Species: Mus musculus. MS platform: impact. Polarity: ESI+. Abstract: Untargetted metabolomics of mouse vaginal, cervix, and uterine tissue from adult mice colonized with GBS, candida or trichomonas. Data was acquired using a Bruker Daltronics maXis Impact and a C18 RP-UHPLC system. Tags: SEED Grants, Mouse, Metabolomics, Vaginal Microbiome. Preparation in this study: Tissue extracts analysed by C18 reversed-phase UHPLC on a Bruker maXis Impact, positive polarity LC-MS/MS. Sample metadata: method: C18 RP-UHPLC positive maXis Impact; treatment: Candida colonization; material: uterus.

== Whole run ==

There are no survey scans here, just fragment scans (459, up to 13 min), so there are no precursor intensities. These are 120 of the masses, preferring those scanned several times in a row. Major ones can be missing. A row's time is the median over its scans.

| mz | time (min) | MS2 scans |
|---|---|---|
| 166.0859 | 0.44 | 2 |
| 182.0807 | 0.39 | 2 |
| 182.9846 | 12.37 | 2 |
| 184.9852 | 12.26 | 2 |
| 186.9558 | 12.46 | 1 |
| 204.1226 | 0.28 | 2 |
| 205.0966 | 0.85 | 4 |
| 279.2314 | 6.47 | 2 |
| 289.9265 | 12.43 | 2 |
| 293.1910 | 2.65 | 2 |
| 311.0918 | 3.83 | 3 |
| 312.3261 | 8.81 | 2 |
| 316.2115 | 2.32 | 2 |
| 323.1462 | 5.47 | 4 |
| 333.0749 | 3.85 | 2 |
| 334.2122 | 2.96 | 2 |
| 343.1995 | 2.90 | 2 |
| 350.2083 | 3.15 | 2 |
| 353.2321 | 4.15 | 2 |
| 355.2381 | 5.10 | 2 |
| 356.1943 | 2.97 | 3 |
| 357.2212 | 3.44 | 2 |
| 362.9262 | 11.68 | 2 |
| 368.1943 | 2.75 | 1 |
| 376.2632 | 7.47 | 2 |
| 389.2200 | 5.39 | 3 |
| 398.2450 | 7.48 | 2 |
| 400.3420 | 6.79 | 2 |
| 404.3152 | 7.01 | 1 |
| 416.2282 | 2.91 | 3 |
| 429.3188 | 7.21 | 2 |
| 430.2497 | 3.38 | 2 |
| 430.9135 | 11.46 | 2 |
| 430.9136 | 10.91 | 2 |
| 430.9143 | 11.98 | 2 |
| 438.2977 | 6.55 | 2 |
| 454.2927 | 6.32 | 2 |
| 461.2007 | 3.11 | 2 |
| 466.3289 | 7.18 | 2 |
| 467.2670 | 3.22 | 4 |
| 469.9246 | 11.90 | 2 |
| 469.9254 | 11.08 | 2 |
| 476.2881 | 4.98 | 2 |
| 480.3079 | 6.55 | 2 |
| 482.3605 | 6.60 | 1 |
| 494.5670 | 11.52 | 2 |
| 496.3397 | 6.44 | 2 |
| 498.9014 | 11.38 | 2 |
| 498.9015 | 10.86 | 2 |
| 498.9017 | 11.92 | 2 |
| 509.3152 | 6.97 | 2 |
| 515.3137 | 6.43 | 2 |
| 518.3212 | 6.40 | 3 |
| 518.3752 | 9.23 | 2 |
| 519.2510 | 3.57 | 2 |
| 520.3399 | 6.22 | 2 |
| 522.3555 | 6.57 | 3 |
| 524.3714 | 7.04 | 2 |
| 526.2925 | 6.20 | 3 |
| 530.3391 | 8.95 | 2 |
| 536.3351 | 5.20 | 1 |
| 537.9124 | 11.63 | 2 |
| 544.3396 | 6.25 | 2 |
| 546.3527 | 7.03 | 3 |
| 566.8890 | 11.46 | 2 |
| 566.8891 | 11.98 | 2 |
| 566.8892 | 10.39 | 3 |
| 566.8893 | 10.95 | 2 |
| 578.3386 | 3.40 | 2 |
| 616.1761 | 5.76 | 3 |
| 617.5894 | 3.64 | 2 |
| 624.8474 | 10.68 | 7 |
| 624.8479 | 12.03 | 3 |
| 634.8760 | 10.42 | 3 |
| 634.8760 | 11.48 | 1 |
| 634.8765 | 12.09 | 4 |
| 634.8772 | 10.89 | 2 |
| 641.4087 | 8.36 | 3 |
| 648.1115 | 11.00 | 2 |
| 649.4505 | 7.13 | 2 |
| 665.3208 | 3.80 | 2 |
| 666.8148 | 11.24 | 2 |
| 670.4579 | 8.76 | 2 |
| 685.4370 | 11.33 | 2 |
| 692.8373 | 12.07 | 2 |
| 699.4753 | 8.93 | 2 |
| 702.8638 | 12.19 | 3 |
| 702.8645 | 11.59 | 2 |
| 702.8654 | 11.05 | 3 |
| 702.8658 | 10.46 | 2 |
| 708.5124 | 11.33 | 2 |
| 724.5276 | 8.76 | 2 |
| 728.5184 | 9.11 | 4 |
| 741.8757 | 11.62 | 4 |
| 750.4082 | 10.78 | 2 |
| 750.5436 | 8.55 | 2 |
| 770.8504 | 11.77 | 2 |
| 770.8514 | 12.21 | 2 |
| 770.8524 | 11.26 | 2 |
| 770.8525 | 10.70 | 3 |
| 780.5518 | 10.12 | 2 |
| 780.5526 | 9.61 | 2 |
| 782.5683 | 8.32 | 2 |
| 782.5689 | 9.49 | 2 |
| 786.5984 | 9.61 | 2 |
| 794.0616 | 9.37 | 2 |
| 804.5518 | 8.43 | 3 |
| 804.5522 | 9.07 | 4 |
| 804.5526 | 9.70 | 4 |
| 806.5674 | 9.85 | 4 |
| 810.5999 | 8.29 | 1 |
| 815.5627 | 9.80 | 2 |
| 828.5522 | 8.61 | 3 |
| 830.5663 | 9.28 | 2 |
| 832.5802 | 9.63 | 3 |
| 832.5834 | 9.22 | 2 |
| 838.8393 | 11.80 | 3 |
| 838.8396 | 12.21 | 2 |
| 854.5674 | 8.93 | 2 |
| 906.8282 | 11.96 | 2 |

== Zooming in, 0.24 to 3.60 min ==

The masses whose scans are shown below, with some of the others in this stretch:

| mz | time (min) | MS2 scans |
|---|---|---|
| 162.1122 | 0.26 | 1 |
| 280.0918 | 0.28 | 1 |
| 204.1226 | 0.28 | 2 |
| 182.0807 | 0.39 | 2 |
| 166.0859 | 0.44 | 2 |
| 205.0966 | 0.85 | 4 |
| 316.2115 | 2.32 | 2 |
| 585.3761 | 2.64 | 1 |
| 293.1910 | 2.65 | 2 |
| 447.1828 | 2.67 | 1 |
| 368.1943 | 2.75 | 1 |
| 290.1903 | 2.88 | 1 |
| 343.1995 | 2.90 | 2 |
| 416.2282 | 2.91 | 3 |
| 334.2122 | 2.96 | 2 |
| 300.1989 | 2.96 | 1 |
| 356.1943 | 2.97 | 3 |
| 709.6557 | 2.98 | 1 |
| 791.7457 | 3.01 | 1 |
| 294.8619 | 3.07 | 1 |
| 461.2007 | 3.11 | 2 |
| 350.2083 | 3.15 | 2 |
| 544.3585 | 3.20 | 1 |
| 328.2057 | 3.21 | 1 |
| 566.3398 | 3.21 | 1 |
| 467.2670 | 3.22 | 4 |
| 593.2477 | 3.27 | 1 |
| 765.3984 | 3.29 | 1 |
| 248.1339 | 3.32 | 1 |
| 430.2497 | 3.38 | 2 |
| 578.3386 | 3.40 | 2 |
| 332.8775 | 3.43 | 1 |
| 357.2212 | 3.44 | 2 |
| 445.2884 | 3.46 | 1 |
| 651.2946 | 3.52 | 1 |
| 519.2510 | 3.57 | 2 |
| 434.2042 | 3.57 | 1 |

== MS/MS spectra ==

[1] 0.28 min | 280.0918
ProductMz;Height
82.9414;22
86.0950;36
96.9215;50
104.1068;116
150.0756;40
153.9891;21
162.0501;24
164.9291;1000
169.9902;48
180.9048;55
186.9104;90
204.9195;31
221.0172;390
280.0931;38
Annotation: Ion formula C8H20NNaO6P+; adduct and structure open. Much of the strong signal is not assigned to this ion.

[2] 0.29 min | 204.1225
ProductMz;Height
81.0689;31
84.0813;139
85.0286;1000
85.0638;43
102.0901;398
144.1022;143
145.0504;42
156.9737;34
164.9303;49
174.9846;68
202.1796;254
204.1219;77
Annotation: Tentatively Acetylcarnitine, CC(=O)OC(CC(=O)O)C[N+](C)(C)C or a related isomer (C9H18NO4, [M]+). (p = 0.64).
Peaks:
- 204.1219 C9H18NO4+ (precursor)
- 144.1022 C7H14NO2+
- 102.0901 C5H12NO+
- 85.0638 C5H9O+
- 85.0286 C4H5O2+
- 84.0813 C5H10N+

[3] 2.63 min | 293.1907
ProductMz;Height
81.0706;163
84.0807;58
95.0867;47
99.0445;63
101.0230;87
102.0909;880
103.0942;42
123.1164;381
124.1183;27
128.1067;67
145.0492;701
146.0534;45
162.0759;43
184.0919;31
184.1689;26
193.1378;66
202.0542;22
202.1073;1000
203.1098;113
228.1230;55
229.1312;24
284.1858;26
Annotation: Low-mass fragments fit 128.1067 C7H14NO+, 123.1164 C9H15+, 84.0807 C5H10N+. No confident formula. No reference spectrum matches.

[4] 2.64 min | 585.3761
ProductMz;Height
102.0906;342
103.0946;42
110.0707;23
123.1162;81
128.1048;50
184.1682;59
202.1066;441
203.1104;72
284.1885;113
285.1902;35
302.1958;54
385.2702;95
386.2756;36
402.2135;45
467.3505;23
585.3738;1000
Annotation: Likely formula C30H52N2O9 ([M+H]+, ion C30H53N2O9+). (p = 0.72).
Peaks:
- 585.3738 C30H53N2O9+ (precursor)
- 385.2702 C20H37N2O5+
- 302.1958 C15H28NO5+
- 284.1885 C18H24N2O+•
- 202.1066 C9H16NO4+
- 184.1682 C11H22NO+
- 123.1162 C9H15+
- 102.0906 C5H12NO+

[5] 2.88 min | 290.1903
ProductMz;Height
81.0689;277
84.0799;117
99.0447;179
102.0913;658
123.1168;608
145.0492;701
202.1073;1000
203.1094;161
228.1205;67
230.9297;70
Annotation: Low-mass fragments fit 123.1168 C9H15+, 102.0913 C5H12NO+, 84.0799 C5H10N+, 81.0689 C6H9+. No confident formula. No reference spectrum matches.

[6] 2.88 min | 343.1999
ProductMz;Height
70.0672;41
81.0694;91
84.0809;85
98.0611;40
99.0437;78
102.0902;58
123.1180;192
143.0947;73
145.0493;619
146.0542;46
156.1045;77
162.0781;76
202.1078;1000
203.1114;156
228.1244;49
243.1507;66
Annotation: Low-mass fragments fit 99.0437 C5H7O2+, 84.0809 C5H10N+, 81.0694 C6H9+. No confident formula. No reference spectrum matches.

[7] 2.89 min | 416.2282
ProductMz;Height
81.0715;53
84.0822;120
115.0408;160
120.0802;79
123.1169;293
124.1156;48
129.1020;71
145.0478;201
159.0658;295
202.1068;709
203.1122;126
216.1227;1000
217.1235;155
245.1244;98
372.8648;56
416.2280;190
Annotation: Likely formula C20H33NO8 ([M+H]+, ion C20H34NO8+). (p = 0.93).
Peaks:
- 416.2280 C20H34NO8+ (precursor)
- 216.1227 C10H18NO4+
- 202.1068 C9H16NO4+
- 123.1169 C9H15+
- 120.0802 C8H10N+
- 115.0408 C8H5N+•

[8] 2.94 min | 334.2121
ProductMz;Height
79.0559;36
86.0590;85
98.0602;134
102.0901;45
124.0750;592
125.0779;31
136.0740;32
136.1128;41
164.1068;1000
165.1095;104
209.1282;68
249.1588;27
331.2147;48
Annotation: Likely formula C18H27N3O3 ([M+H]+, ion C18H28N3O3+). (p = 0.90).
Structure candidates for C18H27N3O3 [M+H]+, most likely first:
- 0.07 O=C1CCCN1C=CCC(CCN1CCCC1=O)N1CCCC1=O (in silico)
- 0.03 O=C1CCCN1C1CC(N2CCCC2=O)CC(N2CCCC2=O)C1 (in silico)
- 0.90 none of these
Peaks:
- 209.1282 C11H17N2O2+
- 164.1068 C10H14NO+
- 124.0750 C7H10NO+
- 102.0901 C5H12NO+
- 98.0602 C5H8NO+
- 86.0590 C4H8NO+

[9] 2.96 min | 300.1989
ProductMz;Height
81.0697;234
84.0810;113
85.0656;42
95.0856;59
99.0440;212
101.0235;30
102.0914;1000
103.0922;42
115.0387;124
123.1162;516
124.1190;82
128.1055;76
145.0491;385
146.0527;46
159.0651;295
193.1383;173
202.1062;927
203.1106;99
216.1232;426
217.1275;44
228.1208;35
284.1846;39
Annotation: Probably not a sample metabolite as such: magnesium adduct ion, MgC12H31NO4Na+. (p = 0.56)

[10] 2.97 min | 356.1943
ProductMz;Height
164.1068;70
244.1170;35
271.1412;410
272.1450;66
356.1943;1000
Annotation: Elutes with scan 8, and the two masses fit one molecule, C18H27N3O3, as [M+H]+ there and [M+Na]+ here. So this ion is probably C18H27N3NaO3+.
Peaks:
- 356.1943 C18H27N3NaO3+ (precursor)
- 271.1412 C14H20N2NaO2+
- 164.1068 C10H14NO+

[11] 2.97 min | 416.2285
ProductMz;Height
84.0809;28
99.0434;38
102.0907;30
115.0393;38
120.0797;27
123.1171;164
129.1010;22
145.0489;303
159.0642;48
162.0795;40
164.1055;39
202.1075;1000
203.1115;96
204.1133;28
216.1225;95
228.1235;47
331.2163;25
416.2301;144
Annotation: Likely formula C20H33NO8 ([M+H]+, ion C20H34NO8+). (p = 0.93).
Structure candidates for C20H33NO8 [M+H]+, most likely first:
- 0.21 COC(=O)CCC(=O)OC1CC(C)(C)N(CCOC(=O)CCC(=O)O)C(C)(C)C1 (in silico)
- 0.79 none of these
Peaks:
- 416.2301 C20H34NO8+ (precursor)
- 228.1235 C11H18NO4+
- 216.1225 C10H18NO4+
- 202.1075 C9H16NO4+
- 159.0642 C7H11O4+
- 145.0489 C6H9O4+
- 123.1171 C9H15+

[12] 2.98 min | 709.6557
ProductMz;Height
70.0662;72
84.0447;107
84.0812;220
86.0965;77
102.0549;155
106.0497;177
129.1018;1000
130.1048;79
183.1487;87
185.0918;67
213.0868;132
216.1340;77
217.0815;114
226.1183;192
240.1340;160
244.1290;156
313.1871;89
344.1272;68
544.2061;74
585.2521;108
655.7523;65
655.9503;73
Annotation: Low-mass fragments fit 129.1018 C6H13N2O+, 106.0497 C3H8NO3+, 102.0549 C4H8NO2+, 86.0965 C5H12N+, 84.0812 C5H10N+, 84.0447 C4H6NO+. No confident formula. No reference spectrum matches.

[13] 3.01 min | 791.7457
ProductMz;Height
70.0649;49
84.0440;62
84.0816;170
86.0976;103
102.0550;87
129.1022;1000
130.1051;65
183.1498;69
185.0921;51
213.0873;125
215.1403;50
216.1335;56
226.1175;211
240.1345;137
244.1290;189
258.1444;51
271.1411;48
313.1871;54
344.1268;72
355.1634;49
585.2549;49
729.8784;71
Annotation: Low-mass fragments fit 129.1022 C6H13N2O+, 102.0550 C4H8NO2+, 84.0440 C4H6NO+. No confident formula. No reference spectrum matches.

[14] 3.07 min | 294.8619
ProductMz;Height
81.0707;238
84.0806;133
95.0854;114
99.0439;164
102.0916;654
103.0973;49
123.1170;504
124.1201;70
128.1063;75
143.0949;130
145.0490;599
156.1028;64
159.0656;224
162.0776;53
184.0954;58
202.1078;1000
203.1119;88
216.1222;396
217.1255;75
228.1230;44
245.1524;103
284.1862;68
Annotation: Low-mass fragments fit 84.0806 C5H10N+. No confident formula. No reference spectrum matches.

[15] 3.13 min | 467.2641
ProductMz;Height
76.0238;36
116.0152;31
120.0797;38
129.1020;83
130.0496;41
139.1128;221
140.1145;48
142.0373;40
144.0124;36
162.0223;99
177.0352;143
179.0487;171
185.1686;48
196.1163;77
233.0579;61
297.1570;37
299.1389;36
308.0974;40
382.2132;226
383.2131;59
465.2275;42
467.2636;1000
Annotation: Tentative composition C24H36N4NaO4+. A better scan would help confirm this. (p = 0.58).
Structure candidates for C24H36N4O4 [M+Na]+, most likely first:
- 0.08 CC(C)NC(=O)N1CCC(CC(=O)O)C(CCN2CC3CC(C2)c2cccc(=O)n2C3)C1
- 0.03 CCCNC(=O)N(C)CC1Oc2ncc(C3=CCCC3)cc2C(=O)N(C(C)CO)CC1C
- 0.89 none of these
Peaks:
- 467.2636 C24H36N4NaO4+ (precursor)
- 299.1389 C17H19N2O3+
- 297.1570 C16H22N2NaO2+
- 179.0487 C13H7O+
- 142.0373 C6H5N3Na+
- 130.0496 C5H8NO3+
- 129.1020 C6H13N2O+
- 120.0797 C8H10N+

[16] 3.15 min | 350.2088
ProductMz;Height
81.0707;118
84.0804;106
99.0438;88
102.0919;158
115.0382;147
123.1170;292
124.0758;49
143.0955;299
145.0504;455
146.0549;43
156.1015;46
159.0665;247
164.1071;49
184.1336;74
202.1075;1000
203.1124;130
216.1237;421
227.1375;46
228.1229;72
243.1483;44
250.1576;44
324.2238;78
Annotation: Tentative composition C18H28N3O4+. A better scan would help confirm this. (p = 0.56).
Structure candidates for C18H27N3O4 [M+H]+, most likely first:
- 0.05 Leu-Ala-Phe, CC(C)CC(N)C(=O)NC(C)C(=O)NC(Cc1ccccc1)C(=O)O
- 0.05 Phe-Ala-Ile, CCC(C)C(NC(=O)C(C)NC(=O)C(N)Cc1ccccc1)C(=O)O
- 0.03 Phe-Ile-Ala, CCC(C)C(NC(=O)C(N)Cc1ccccc1)C(=O)NC(C)C(=O)O
- 0.03 Ala-Phe-Leu, CC(C)CC(NC(=O)C(Cc1ccccc1)NC(=O)C(C)N)C(=O)O
- 0.03 Phe-Leu-Ala, CC(C)CC(NC(=O)C(N)Cc1ccccc1)C(=O)NC(C)C(=O)O
- 0.81 none of these
Peaks:
- 243.1483 C15H19N2O+
- 228.1229 C11H18NO4+
- 227.1375 C11H19N2O3+
- 202.1075 C9H16NO4+
- 184.1336 C10H18NO2+
- 164.1071 C10H14NO+
- 159.0665 C10H9NO+•
- 156.1015 C8H14NO2+
- 124.0758 C7H10NO+
- 123.1170 C9H15+
- 115.0382 C5H7O3+
- 102.0919 C5H12NO+
- 99.0438 C5H7O2+
- 84.0804 C5H10N+

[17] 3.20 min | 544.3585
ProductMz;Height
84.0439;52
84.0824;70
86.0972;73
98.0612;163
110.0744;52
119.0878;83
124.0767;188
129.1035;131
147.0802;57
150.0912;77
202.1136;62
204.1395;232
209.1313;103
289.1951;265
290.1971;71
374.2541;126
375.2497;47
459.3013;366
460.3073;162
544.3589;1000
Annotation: Low-mass fragments fit 150.0912 C9H12NO+, 84.0439 C4H6NO+. No confident formula. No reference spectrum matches.

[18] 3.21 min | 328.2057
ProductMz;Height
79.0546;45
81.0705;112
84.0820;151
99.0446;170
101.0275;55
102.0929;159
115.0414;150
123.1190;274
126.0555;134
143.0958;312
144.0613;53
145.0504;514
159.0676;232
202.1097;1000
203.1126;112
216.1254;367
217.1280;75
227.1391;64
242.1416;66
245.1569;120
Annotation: Low-mass fragments fit 99.0446 C5H7O2+. No confident formula. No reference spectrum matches.

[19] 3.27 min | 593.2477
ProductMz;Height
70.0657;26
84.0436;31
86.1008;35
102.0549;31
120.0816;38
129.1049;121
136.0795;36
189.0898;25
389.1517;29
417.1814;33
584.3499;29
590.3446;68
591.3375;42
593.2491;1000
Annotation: Low-mass fragments fit 102.0549 C4H8NO2+, 84.0436 C4H6NO+, 70.0657 C4H8N+. No confident formula. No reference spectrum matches.

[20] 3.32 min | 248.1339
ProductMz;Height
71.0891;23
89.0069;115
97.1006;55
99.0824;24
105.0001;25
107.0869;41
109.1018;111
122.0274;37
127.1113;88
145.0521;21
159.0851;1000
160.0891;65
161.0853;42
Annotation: No confident formula. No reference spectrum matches.

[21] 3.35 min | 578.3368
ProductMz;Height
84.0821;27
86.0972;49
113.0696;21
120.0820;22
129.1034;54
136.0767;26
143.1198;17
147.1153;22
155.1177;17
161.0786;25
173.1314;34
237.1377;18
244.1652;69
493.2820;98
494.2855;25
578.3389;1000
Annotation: Low-mass fragments fit 173.1314 C13H17+, 155.1177 C8H15N2O+. No confident formula. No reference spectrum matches.

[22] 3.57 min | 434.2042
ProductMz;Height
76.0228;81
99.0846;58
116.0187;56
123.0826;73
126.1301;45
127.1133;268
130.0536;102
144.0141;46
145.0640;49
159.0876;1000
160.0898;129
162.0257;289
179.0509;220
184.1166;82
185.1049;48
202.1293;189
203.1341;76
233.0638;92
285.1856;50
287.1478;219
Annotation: Tentative composition C23H29N3NaO4+. Another ion of the same compound would help confirm this. (p = 0.52).
Peaks:
- 287.1478 C15H22NNaO3+•
- 185.1049 C10H14N2Na+
- 145.0640 C10H9O+

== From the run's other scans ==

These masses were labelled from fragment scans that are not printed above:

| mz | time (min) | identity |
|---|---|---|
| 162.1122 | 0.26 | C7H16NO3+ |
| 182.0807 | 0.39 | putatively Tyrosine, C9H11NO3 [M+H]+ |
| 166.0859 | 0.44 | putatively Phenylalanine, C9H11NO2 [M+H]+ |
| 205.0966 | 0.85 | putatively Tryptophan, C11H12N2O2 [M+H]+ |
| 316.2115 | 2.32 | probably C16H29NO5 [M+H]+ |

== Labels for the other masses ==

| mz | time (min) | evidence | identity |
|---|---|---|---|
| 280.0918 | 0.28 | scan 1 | probably C8H20NNaO6P+ (the spectrum may be mixed) |
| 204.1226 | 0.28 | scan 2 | tentatively Acetylcarnitine or an isomer, C9H18NO4 [M]+ |
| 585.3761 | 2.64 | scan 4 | probably C30H52N2O9 [M+H]+ |
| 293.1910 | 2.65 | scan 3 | unlabelled |
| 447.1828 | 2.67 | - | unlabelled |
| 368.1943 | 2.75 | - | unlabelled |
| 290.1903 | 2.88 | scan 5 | unlabelled |
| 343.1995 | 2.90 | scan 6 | unlabelled |
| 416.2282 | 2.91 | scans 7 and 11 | probably C20H33NO8 [M+H]+ |
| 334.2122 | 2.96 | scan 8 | probably C18H27N3O3 [M+H]+ |
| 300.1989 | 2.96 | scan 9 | probably a magnesium adduct ion |
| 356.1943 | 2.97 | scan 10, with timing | probably [M+Na]+ of the molecule that gives 334.2122 (C18H27N3O3) |
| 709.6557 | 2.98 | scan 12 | unlabelled |
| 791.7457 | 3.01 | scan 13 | unlabelled |
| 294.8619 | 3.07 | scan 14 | unlabelled |
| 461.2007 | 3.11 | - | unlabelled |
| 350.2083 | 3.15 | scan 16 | tentatively C18H28N3O4+ |
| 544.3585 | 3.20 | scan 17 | unlabelled |
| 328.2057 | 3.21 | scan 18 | unlabelled |
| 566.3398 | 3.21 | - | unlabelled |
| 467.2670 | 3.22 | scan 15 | tentatively C24H36N4NaO4+ |
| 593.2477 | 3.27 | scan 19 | unlabelled |
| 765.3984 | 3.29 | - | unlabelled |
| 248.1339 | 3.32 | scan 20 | unlabelled |
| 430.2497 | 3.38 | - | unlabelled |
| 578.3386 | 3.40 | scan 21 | unlabelled |
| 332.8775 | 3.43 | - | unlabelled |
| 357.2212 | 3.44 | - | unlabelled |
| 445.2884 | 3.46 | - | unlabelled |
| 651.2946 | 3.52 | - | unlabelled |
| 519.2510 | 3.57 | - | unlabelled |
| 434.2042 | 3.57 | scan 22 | tentatively C23H29N3NaO4+ |

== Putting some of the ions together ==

- At 2.96 min, 2 masses probably come from one molecule, C18H27N3O3: 334.2122 [M+H]+ and 356.1943 [M+Na]+.